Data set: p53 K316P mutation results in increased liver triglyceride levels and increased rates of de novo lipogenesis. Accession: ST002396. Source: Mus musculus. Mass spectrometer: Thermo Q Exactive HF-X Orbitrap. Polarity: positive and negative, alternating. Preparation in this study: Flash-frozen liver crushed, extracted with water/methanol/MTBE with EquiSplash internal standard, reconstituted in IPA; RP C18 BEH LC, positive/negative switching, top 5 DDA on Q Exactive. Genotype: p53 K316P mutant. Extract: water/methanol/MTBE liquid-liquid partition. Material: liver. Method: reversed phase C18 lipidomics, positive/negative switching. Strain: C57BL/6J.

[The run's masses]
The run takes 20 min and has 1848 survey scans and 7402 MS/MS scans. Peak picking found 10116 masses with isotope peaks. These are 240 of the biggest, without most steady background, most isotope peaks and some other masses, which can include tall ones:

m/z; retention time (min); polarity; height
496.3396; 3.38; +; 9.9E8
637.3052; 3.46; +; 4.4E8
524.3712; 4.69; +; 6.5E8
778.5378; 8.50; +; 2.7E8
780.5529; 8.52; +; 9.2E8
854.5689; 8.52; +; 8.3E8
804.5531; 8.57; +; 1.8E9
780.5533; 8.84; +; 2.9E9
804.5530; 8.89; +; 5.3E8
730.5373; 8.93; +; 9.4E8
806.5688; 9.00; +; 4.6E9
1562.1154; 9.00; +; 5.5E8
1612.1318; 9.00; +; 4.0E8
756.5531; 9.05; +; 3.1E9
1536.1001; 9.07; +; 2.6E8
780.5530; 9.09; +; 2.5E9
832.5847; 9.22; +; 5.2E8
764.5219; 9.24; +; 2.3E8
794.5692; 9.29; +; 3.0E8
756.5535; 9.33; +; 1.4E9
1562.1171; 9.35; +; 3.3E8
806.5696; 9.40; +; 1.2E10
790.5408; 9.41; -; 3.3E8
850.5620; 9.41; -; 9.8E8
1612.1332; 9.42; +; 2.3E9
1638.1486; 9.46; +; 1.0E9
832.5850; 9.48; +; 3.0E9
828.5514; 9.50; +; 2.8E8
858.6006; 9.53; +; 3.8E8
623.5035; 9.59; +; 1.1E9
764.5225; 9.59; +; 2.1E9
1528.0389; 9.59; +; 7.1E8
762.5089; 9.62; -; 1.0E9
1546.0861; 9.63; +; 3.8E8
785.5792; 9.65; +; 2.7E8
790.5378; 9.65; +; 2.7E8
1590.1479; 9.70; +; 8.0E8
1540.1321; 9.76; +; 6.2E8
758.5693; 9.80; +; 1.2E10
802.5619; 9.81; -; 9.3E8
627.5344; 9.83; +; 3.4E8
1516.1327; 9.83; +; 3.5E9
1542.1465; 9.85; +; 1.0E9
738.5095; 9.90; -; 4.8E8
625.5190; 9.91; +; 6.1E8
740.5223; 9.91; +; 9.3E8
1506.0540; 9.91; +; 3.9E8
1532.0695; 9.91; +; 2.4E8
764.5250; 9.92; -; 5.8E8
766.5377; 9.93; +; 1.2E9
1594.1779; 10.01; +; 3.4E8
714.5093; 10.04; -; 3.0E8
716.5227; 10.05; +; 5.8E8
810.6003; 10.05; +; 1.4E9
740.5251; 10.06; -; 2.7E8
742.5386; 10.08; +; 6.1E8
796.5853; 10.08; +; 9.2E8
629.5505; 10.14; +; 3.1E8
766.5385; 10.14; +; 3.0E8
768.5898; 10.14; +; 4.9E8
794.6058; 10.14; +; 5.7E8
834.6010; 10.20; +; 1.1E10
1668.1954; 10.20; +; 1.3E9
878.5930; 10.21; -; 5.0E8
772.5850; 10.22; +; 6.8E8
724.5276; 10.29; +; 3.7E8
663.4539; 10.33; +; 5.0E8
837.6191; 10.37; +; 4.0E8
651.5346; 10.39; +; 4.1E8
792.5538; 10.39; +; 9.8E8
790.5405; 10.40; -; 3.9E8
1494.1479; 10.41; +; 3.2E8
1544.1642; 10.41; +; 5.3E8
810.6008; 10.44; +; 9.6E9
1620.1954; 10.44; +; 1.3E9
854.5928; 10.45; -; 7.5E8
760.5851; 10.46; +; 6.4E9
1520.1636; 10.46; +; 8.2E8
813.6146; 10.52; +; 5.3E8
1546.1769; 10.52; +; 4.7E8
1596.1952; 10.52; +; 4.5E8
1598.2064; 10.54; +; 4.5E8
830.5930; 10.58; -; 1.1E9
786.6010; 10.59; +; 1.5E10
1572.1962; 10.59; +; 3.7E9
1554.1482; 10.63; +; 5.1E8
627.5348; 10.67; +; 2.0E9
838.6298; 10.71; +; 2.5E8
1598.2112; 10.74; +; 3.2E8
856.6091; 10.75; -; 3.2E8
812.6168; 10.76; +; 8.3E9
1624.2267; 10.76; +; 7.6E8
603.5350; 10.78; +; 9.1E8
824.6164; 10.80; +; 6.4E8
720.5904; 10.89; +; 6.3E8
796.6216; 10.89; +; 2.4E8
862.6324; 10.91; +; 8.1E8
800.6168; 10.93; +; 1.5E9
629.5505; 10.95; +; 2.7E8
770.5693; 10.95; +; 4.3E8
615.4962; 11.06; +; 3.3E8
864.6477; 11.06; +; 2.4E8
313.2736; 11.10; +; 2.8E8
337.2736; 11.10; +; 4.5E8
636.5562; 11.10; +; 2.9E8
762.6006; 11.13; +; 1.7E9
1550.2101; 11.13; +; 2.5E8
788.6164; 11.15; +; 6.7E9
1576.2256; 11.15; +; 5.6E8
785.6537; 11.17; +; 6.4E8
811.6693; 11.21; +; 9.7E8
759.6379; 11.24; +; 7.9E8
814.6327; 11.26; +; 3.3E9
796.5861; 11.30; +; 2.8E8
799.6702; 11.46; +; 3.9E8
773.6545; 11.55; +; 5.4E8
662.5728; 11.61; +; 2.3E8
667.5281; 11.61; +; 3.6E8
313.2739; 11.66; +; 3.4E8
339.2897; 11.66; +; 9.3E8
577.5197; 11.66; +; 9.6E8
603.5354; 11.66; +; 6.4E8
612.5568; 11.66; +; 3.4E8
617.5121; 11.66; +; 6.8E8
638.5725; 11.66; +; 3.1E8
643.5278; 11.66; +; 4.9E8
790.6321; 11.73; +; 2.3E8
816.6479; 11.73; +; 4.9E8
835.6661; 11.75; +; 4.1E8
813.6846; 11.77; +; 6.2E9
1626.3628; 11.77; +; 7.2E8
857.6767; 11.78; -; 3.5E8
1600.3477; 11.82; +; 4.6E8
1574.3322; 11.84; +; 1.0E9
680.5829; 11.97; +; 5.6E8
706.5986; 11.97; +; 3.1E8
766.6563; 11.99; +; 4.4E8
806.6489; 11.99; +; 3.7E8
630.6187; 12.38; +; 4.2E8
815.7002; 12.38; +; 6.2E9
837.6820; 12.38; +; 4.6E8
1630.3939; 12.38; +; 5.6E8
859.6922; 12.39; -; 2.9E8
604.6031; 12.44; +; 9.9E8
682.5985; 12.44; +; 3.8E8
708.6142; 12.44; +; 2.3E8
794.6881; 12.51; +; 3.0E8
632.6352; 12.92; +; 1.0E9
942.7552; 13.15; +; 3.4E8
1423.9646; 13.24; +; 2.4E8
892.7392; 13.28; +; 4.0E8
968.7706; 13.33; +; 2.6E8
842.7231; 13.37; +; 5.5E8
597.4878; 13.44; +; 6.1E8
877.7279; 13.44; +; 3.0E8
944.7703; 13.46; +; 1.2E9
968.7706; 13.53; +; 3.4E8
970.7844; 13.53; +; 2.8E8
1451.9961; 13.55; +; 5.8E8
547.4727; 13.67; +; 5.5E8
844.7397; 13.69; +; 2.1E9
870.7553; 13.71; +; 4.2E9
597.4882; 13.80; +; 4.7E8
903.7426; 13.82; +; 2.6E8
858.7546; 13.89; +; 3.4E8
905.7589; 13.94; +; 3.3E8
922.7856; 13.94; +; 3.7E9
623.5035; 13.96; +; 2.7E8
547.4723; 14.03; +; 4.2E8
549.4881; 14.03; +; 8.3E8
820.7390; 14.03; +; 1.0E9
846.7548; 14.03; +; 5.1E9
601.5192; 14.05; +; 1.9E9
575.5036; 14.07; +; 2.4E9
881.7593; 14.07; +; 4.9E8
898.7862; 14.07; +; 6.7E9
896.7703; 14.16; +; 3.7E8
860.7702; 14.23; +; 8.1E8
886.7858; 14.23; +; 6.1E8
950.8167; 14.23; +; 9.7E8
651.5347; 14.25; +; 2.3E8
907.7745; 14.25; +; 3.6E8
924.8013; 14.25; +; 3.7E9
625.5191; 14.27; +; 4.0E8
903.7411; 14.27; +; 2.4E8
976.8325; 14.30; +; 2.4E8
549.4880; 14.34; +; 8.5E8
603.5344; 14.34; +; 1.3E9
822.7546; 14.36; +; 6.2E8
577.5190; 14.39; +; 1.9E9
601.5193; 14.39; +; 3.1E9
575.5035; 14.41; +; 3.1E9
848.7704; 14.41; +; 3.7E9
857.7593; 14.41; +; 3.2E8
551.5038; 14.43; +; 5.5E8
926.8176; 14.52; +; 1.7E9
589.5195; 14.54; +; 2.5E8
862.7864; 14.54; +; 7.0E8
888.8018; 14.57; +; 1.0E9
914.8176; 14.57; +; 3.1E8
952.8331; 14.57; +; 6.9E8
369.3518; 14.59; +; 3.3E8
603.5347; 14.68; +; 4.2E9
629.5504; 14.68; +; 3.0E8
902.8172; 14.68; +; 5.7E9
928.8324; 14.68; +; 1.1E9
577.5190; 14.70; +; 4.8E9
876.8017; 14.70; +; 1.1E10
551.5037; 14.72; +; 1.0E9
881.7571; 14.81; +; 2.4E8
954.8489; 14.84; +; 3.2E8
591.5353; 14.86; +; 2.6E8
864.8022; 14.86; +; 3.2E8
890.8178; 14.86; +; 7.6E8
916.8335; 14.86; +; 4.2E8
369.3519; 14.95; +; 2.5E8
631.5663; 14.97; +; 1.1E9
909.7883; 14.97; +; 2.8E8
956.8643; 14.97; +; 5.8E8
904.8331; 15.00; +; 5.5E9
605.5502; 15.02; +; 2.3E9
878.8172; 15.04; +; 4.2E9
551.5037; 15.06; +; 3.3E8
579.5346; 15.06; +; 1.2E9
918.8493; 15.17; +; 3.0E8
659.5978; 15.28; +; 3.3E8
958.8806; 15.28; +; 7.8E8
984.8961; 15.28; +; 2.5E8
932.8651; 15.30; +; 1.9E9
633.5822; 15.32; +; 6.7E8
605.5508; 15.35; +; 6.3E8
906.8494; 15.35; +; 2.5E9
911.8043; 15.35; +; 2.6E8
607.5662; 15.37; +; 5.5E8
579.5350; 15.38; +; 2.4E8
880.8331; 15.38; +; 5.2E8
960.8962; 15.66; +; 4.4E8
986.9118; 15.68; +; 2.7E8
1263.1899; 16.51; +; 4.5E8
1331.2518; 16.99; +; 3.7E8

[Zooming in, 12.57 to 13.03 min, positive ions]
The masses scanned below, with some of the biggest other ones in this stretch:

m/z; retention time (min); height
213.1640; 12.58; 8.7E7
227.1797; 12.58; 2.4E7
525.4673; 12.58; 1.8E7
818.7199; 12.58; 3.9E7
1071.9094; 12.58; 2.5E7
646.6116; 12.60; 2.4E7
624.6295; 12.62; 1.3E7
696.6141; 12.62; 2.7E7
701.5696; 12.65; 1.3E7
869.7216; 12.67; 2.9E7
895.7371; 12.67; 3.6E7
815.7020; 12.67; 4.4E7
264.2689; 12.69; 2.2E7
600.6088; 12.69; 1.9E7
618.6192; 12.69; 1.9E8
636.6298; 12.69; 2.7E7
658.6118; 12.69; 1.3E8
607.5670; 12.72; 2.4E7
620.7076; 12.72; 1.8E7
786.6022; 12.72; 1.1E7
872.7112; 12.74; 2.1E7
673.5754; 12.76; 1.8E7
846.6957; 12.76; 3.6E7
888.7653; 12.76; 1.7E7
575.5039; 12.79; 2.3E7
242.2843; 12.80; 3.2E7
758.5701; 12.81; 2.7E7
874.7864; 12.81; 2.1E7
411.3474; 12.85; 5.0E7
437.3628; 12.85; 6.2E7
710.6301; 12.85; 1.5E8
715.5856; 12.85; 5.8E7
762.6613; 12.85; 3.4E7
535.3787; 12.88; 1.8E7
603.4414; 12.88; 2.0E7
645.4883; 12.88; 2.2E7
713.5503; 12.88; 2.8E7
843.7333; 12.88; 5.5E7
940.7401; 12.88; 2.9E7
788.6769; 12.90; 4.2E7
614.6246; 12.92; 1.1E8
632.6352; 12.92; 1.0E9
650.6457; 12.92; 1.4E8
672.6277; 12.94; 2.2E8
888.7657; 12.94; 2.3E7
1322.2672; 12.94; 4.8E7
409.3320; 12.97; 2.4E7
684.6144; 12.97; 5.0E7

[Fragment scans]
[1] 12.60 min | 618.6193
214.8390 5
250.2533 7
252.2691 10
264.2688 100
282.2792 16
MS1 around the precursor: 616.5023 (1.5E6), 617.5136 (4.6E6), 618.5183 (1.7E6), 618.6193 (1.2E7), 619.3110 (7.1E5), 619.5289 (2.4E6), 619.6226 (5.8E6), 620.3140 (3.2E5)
Lipid: Cer 18:1;O2/23:0 (C41H81NO3, [M+H-H2O]+).
Peaks:
- 250.2533 = C17H32N+
- 252.2691 = C17H34N+
- 264.2688 = C18H34N+
- 282.2792 = C18H36NO+

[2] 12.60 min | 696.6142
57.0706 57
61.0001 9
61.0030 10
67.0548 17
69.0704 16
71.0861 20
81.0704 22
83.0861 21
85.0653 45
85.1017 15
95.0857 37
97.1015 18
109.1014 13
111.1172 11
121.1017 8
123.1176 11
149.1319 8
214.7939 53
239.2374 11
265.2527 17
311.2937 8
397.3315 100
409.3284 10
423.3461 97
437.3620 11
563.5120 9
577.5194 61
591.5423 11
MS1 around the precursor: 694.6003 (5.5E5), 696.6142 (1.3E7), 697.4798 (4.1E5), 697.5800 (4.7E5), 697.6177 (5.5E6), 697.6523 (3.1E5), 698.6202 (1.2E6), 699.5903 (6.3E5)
Tentative composition C42H82NO6+.
Peaks:
- 57.0706 = C4H9+
- 67.0548 = C5H7+
- 69.0704 = C5H9+
- 71.0861 = C5H11+
- 81.0704 = C6H9+
- 83.0861 = C6H11+
- 85.0653 = C5H9O+
- 85.1017 = C6H13+
- 95.0857 = C7H11+
- 97.1015 = C7H13+
- 109.1014 = C8H13+
- 111.1172 = C8H15+
- 121.1017 = C9H13+
- 123.1176 = C9H15+
- 239.2374 = C16H31O+
- 265.2527 = C18H33O+
- 397.3315 = C24H45O4+
- 577.5194 = C37H69O4+

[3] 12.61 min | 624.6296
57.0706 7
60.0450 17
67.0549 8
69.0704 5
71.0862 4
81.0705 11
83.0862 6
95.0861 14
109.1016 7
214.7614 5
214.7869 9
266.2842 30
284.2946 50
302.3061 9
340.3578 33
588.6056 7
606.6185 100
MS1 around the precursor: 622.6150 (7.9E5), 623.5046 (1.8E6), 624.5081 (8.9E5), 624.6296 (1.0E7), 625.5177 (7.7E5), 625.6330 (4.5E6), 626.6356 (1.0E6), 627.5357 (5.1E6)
Lipid Cer 40:0;O2 (C40H81NO3, [M+H]+), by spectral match.
Peaks:
- 95.0861 = C7H11+
- 109.1016 = C8H13+
- 266.2842 = C18H36N+
- 302.3061 = C18H40NO2+
- 340.3578 = C22H46NO+
- 606.6185 = C40H80NO2+

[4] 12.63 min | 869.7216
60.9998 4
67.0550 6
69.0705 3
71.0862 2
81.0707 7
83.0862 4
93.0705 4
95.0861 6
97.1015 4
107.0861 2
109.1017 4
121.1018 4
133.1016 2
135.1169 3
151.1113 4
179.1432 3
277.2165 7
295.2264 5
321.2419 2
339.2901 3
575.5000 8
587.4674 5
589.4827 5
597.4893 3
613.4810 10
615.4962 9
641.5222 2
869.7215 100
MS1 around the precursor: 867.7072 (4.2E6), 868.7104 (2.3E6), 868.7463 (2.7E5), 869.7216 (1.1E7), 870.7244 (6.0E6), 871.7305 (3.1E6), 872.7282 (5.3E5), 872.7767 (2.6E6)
Tentative composition C55H97O7+.
Peaks:
- 67.0550 = C5H7+
- 69.0705 = C5H9+
- 71.0862 = C5H11+
- 81.0707 = C6H9+
- 83.0862 = C6H11+
- 93.0705 = C7H9+
- 95.0861 = C7H11+
- 97.1015 = C7H13+
- 107.0861 = C8H11+
- 109.1017 = C8H13+
- 121.1018 = C9H13+
- 133.1016 = C10H13+
- 135.1169 = C10H15+
- 151.1113 = C10H15O+
- 179.1432 = C12H19O+
- 277.2165 = C18H29O2+
- 339.2901 = C21H39O3+
- 587.4674 = C37H63O5+
- 589.4827 = C37H65O5+
- 597.4893 = C39H65O4+
- 869.7215 = C55H97O7+ precursor

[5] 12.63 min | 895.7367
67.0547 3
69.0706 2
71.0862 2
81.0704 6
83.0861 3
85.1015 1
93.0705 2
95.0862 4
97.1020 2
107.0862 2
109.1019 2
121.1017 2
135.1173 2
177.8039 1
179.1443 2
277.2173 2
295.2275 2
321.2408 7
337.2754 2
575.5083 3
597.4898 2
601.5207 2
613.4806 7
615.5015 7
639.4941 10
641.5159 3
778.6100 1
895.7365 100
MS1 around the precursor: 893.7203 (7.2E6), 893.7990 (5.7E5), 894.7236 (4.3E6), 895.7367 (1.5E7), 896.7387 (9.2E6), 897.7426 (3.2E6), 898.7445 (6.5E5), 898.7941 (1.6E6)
Ion formula C55H100NaO7+; adduct and structure open.
Peaks:
- 67.0547 = C5H7+
- 69.0706 = C5H9+
- 71.0862 = C5H11+
- 81.0704 = C6H9+
- 83.0861 = C6H11+
- 85.1015 = C6H13+
- 93.0705 = C7H9+
- 95.0862 = C7H11+
- 97.1020 = C7H13+
- 107.0862 = C8H11+
- 109.1019 = C8H13+
- 121.1017 = C9H13+
- 135.1173 = C10H15+
- 179.1443 = C12H19O+
- 277.2173 = C18H29O2+
- 295.2275 = C18H31O3+
- 321.2408 = C18H34NaO3+
- 337.2754 = C21H37O3+
- 613.4806 = C37H66NaO5+
- 615.5015 = C39H67O5+
- 895.7365 = C55H100NaO7+ precursor

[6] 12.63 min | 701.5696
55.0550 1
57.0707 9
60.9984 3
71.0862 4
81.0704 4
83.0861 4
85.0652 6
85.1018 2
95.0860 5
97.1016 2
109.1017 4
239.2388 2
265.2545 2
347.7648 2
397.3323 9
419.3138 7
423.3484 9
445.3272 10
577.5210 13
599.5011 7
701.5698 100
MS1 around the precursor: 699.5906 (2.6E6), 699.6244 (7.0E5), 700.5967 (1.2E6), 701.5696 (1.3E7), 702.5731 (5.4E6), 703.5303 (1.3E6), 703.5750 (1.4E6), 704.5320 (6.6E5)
Tentative formulas, best first: C39H77N2O8+ 0.12. Fragments with one fitting formula: 109.1017 C8H13+, 97.1016 C7H13+, 95.0860 C7H11+, 85.1018 C6H13+, 85.0652 C5H9O+, 83.0861 C6H11+, 81.0704 C6H9+, 71.0862 C5H11+, 57.0707 C4H9+, 55.0550 C4H7+.

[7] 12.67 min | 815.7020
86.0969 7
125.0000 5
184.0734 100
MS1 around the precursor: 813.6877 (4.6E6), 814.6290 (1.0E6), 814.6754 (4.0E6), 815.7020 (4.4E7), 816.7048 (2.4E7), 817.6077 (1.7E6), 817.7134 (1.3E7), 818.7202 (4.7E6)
sphingomyelin; SM 42:1;O2; C47H95N2O6P; [M+H]+.
Peaks:
- 86.0969 = C5H12N+
- 125.0000 = C2H6O4P+
- 184.0734 = C5H15NO4P+

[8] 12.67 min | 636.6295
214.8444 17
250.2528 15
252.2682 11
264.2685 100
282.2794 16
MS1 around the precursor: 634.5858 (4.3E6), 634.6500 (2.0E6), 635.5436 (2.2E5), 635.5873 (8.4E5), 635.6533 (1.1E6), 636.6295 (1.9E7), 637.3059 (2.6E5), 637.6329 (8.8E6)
Appears at about the same time as scan 1, and the two masses fit one molecule, C41H81NO3, as [M+H-H2O]+ there and [M+H]+ here. Cer 18:1;O2/23:0, C41H81NO3, [M+H]+; ceramide by its class-specific fragments.
Peaks:
- 250.2528 = C17H32N+
- 264.2685 = C18H34N+
- 282.2794 = C18H36NO+

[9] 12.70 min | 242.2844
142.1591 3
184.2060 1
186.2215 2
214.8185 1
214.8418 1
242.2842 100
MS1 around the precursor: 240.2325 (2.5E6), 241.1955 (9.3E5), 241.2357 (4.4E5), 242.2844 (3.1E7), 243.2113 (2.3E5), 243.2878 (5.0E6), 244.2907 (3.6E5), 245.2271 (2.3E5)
Tetrabutylammonium, CCCC[N+](CCCC)(CCCC)CCCC or a close isomer (C16H36N, [M]+).
Peaks:
- 142.1591 = C9H20N+
- 184.2060 = C12H26N+
- 186.2215 = C12H28N+
- 242.2842 = C16H36N+ precursor
Candidates for C16H36N [M]+, with the chance of each:
- Tetrabutylammonium, CCCC[N+](CCCC)(CCCC)CCCC 0.46
- not listed 0.54

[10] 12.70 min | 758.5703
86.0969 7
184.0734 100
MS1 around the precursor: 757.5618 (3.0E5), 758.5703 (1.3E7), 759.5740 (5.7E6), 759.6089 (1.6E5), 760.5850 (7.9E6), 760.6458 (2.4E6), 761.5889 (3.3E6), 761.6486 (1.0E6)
[M+H]+ of PC 34:2, C42H80NO8P.
Peaks:
- 86.0969 = C5H12N+
- 184.0734 = C5H15NO4P+

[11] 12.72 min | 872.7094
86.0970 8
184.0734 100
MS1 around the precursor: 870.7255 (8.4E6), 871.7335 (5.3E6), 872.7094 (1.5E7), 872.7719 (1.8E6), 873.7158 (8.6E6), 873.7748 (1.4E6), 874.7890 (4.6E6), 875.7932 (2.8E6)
Lipid: PC 42:1 (C50H98NO8P, [M+H]+).
Peaks:
- 86.0970 = C5H12N+
- 184.0734 = C5H15NO4P+

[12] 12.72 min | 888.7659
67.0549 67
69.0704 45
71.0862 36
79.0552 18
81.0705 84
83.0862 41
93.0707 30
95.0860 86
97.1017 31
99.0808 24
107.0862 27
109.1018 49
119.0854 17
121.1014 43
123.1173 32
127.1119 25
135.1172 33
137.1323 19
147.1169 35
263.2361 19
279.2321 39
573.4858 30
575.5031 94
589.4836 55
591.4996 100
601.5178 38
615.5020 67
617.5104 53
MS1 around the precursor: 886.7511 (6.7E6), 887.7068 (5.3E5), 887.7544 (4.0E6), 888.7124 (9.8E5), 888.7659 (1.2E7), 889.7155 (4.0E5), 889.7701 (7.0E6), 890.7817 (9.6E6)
Tentative composition C55H102NO7+.
Peaks:
- 67.0549 = C5H7+
- 69.0704 = C5H9+
- 71.0862 = C5H11+
- 79.0552 = C6H7+
- 81.0705 = C6H9+
- 83.0862 = C6H11+
- 93.0707 = C7H9+
- 95.0860 = C7H11+
- 97.1017 = C7H13+
- 99.0808 = C6H11O+
- 107.0862 = C8H11+
- 109.1018 = C8H13+
- 119.0854 = C9H11+
- 121.1014 = C9H13+
- 123.1173 = C9H15+
- 127.1119 = C8H15O+
- 135.1172 = C10H15+
- 137.1323 = C10H17+
- 147.1169 = C11H15+
- 279.2321 = C18H31O2+
- 589.4836 = C37H65O5+
- 591.4996 = C37H67O5+
- 615.5020 = C39H67O5+

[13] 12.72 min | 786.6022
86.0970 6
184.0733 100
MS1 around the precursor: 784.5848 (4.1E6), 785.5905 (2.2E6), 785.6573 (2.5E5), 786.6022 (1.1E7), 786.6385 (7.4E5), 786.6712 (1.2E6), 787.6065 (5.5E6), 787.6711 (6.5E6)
Level 3: PC 36:2 | C44H84NO8P | [M+H]+.
Peaks:
- 86.0970 = C5H12N+
- 184.0733 = C5H15NO4P+

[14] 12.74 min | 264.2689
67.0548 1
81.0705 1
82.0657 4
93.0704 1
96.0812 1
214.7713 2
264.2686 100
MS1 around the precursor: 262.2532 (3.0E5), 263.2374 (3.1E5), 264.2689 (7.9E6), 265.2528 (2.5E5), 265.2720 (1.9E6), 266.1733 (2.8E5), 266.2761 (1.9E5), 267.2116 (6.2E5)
Comes out with scan 1, whose fragments include this mass, so it may be a piece broken off in the ion source. Going by this scan only: Ion formula C18H34N+; adduct and structure open. May be an in-source fragment.
Peaks:
- 67.0548 = C5H7+
- 81.0705 = C6H9+
- 82.0657 = C5H8N+
- 93.0704 = C7H9+
- 96.0812 = C6H10N+
- 264.2686 = C18H34N+ precursor

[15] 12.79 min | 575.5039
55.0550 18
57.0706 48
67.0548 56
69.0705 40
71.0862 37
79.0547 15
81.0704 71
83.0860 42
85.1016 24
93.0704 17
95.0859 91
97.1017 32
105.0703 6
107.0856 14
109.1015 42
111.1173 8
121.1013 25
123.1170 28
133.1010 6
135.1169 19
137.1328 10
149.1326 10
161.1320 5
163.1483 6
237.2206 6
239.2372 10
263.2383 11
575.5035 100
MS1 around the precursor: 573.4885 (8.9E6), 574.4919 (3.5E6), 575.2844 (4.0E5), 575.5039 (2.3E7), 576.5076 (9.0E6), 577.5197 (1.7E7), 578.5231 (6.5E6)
Ion formula C37H67O4+; adduct and structure open. Likely class: Glycerolipids.
Peaks:
- 55.0550 = C4H7+
- 57.0706 = C4H9+
- 67.0548 = C5H7+
- 69.0705 = C5H9+
- 71.0862 = C5H11+
- 79.0547 = C6H7+
- 81.0704 = C6H9+
- 83.0860 = C6H11+
- 85.1016 = C6H13+
- 93.0704 = C7H9+
- 95.0859 = C7H11+
- 97.1017 = C7H13+
- 105.0703 = C8H9+
- 107.0856 = C8H11+
- 109.1015 = C8H13+
- 111.1173 = C8H15+
- 121.1013 = C9H13+
- 123.1170 = C9H15+
- 133.1010 = C10H13+
- 135.1169 = C10H15+
- 137.1328 = C10H17+
- 149.1326 = C11H17+
- 163.1483 = C12H19+
- 239.2372 = C16H31O+
- 263.2383 = C18H31O+
- 575.5035 = C37H67O4+ precursor

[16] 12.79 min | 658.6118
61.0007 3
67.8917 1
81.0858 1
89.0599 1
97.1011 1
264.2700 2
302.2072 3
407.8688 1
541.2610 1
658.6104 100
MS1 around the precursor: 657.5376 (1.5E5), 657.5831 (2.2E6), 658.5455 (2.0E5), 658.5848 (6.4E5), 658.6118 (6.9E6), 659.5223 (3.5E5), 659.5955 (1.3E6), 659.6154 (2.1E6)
Ion formula C41H81NNaO3+; adduct and structure open. This ion alone may not settle the call.

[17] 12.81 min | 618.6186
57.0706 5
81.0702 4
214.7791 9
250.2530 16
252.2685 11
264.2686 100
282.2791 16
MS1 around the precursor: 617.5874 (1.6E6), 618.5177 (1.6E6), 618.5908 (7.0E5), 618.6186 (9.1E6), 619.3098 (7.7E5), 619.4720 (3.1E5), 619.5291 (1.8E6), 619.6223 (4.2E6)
[M+H-H2O]+ of Cer 18:1;O2/23:0, C41H81NO3 (rule-based lipid annotation).
Peaks:
- 57.0706 = C4H9+
- 81.0702 = C6H9+
- 250.2530 = C17H32N+
- 252.2685 = C17H34N+
- 264.2686 = C18H34N+
- 282.2791 = C18H36NO+

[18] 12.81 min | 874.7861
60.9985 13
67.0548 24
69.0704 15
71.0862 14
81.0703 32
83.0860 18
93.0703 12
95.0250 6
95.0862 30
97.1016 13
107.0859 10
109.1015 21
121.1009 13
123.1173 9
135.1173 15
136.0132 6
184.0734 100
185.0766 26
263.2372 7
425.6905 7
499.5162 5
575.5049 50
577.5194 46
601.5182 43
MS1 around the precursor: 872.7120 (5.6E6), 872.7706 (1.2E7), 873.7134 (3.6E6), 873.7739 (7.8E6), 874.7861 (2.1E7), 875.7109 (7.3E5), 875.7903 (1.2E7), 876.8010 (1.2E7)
triacylglycerol; TG 52:3; C55H100O6; [M+NH4]+.
Peaks:
- 67.0548 = C5H7+
- 69.0704 = C5H9+
- 71.0862 = C5H11+
- 81.0703 = C6H9+
- 83.0860 = C6H11+
- 93.0703 = C7H9+
- 95.0862 = C7H11+
- 97.1016 = C7H13+
- 107.0859 = C8H11+
- 109.1015 = C8H13+
- 121.1009 = C9H13+
- 123.1173 = C9H15+
- 135.1173 = C10H15+
- 263.2372 = C18H31O+
- 575.5049 = C37H67O4+
- 577.5194 = C37H69O4+

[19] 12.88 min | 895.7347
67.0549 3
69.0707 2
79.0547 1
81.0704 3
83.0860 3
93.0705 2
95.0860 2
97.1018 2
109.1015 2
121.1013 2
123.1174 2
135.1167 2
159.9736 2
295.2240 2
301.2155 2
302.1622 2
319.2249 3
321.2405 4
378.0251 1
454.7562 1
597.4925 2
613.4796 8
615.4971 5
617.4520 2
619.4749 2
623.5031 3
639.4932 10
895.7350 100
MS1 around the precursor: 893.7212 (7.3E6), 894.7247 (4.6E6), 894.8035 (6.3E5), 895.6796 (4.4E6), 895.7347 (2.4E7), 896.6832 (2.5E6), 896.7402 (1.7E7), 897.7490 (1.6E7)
Fragments with one fitting formula: 135.1167 C10H15+, 123.1174 C9H15+, 121.1013 C9H13+, 109.1015 C8H13+, 97.1018 C7H13+, 95.0860 C7H11+, 93.0705 C7H9+, 83.0860 C6H11+, 81.0704 C6H9+, 79.0547 C6H7+, 69.0707 C5H9+, 67.0549 C5H7+.

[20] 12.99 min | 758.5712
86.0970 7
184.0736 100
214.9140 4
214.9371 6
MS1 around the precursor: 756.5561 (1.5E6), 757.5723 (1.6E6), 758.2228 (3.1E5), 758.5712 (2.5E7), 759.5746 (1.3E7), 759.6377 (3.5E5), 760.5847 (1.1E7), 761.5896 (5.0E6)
Level 3: PC 34:2 | C42H80NO8P | [M+H]+. Only the total of carbons and double bonds is known.
Peaks:
- 86.0970 = C5H12N+
- 184.0736 = C5H15NO4P+

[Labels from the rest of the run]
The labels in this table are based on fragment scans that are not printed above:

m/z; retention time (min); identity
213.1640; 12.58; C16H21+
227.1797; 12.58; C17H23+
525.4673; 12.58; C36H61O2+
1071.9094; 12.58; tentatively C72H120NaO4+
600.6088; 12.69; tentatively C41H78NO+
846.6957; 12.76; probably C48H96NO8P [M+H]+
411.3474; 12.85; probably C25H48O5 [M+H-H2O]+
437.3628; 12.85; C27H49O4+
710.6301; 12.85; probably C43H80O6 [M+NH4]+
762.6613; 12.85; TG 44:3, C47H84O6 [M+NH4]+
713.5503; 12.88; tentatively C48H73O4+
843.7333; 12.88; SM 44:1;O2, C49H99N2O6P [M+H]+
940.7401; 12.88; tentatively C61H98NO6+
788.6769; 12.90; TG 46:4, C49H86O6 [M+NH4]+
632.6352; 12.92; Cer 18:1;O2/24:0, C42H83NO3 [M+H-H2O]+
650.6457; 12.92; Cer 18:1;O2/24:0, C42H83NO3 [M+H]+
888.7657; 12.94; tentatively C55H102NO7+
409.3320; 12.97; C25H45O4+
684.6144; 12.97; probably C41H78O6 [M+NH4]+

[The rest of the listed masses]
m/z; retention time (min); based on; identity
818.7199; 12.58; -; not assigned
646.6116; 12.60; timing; probably [M+Na]+ of the molecule that gives 624.6295 (putatively Cer 40:0;O2)
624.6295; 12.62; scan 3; putatively Cer 40:0;O2, C40H81NO3 [M+H]+
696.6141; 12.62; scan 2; tentatively C42H82NO6+
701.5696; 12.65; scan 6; not assigned
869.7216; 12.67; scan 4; tentatively C55H97O7+
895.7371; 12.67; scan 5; C55H100NaO7+
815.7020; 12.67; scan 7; SM 42:1;O2, C47H95N2O6P [M+H]+
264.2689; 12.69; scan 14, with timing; C18H34N+, probably an in-source fragment of the molecule that gives 636.6298 (Cer 18:1;O2/23:0)
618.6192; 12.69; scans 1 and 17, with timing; probably [M+H-H2O]+ of the molecule that gives 636.6298 (Cer 18:1;O2/23:0)
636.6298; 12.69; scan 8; Cer 18:1;O2/23:0, C41H81NO3 [M+H]+
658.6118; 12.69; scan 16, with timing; probably [M+Na]+ of the molecule that gives 636.6298 (Cer 18:1;O2/23:0)
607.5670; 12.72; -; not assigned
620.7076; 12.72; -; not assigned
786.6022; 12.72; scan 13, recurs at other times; PC 36:2, C44H84NO8P [M+H]+ (perhaps background, or a peak's tail)
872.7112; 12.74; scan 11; PC 42:1, C50H98NO8P [M+H]+
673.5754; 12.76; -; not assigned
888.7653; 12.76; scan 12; tentatively C55H102NO7+
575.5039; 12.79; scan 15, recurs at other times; C37H67O4+ (perhaps background, or a peak's tail)
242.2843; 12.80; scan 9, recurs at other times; Tetrabutylammonium or an isomer, C16H36N [M]+, usually a lab contaminant (perhaps background, or a peak's tail)
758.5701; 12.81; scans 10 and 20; PC 34:2, C42H80NO8P [M+H]+
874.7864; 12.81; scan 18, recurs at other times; TG 52:3, C55H100O6 [M+NH4]+ (perhaps background, or a peak's tail)
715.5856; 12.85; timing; probably [M+Na]+ of the molecule that gives 710.6301 (C43H80O6)
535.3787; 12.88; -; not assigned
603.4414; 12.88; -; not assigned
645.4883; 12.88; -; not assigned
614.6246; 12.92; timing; probably [M+H-2H2O]+ of the molecule that gives 632.6352 (Cer 18:1;O2/24:0)
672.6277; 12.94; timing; probably [M+Na]+ of the molecule that gives 650.6457 (Cer 18:1;O2/24:0)
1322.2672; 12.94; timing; probably [2M+Na]+ of the molecule that gives 650.6457 (Cer 18:1;O2/24:0)

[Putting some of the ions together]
- At 12.62 min, 2 masses probably come from one molecule, putatively Cer 40:0;O2 (C40H81NO3): 624.6295 [M+H]+ and 646.6116 [M+Na]+.
- At 12.69 min, 4 masses probably come from one molecule, Cer 18:1;O2/23:0 (C41H81NO3): 636.6298 [M+H]+, 658.6118 [M+Na]+, 618.6192 [M+H-H2O]+ and 264.2689 fragment.
- At 12.85 min, 2 masses probably come from one molecule, C43H80O6: 710.6301 [M+NH4]+ and 715.5856 [M+Na]+.
- At 12.92 min, 3 masses probably come from one molecule, Cer 18:1;O2/24:0 (C42H83NO3): 650.6457 [M+H]+, 672.6277 [M+Na]+ and 1322.2672 [2M+Na]+.
- At 12.92 min, 2 masses probably come from one molecule, Cer 18:1;O2/24:0 (C42H83NO3): 632.6352 [M+H-H2O]+ and 614.6246 [M+H-2H2O]+.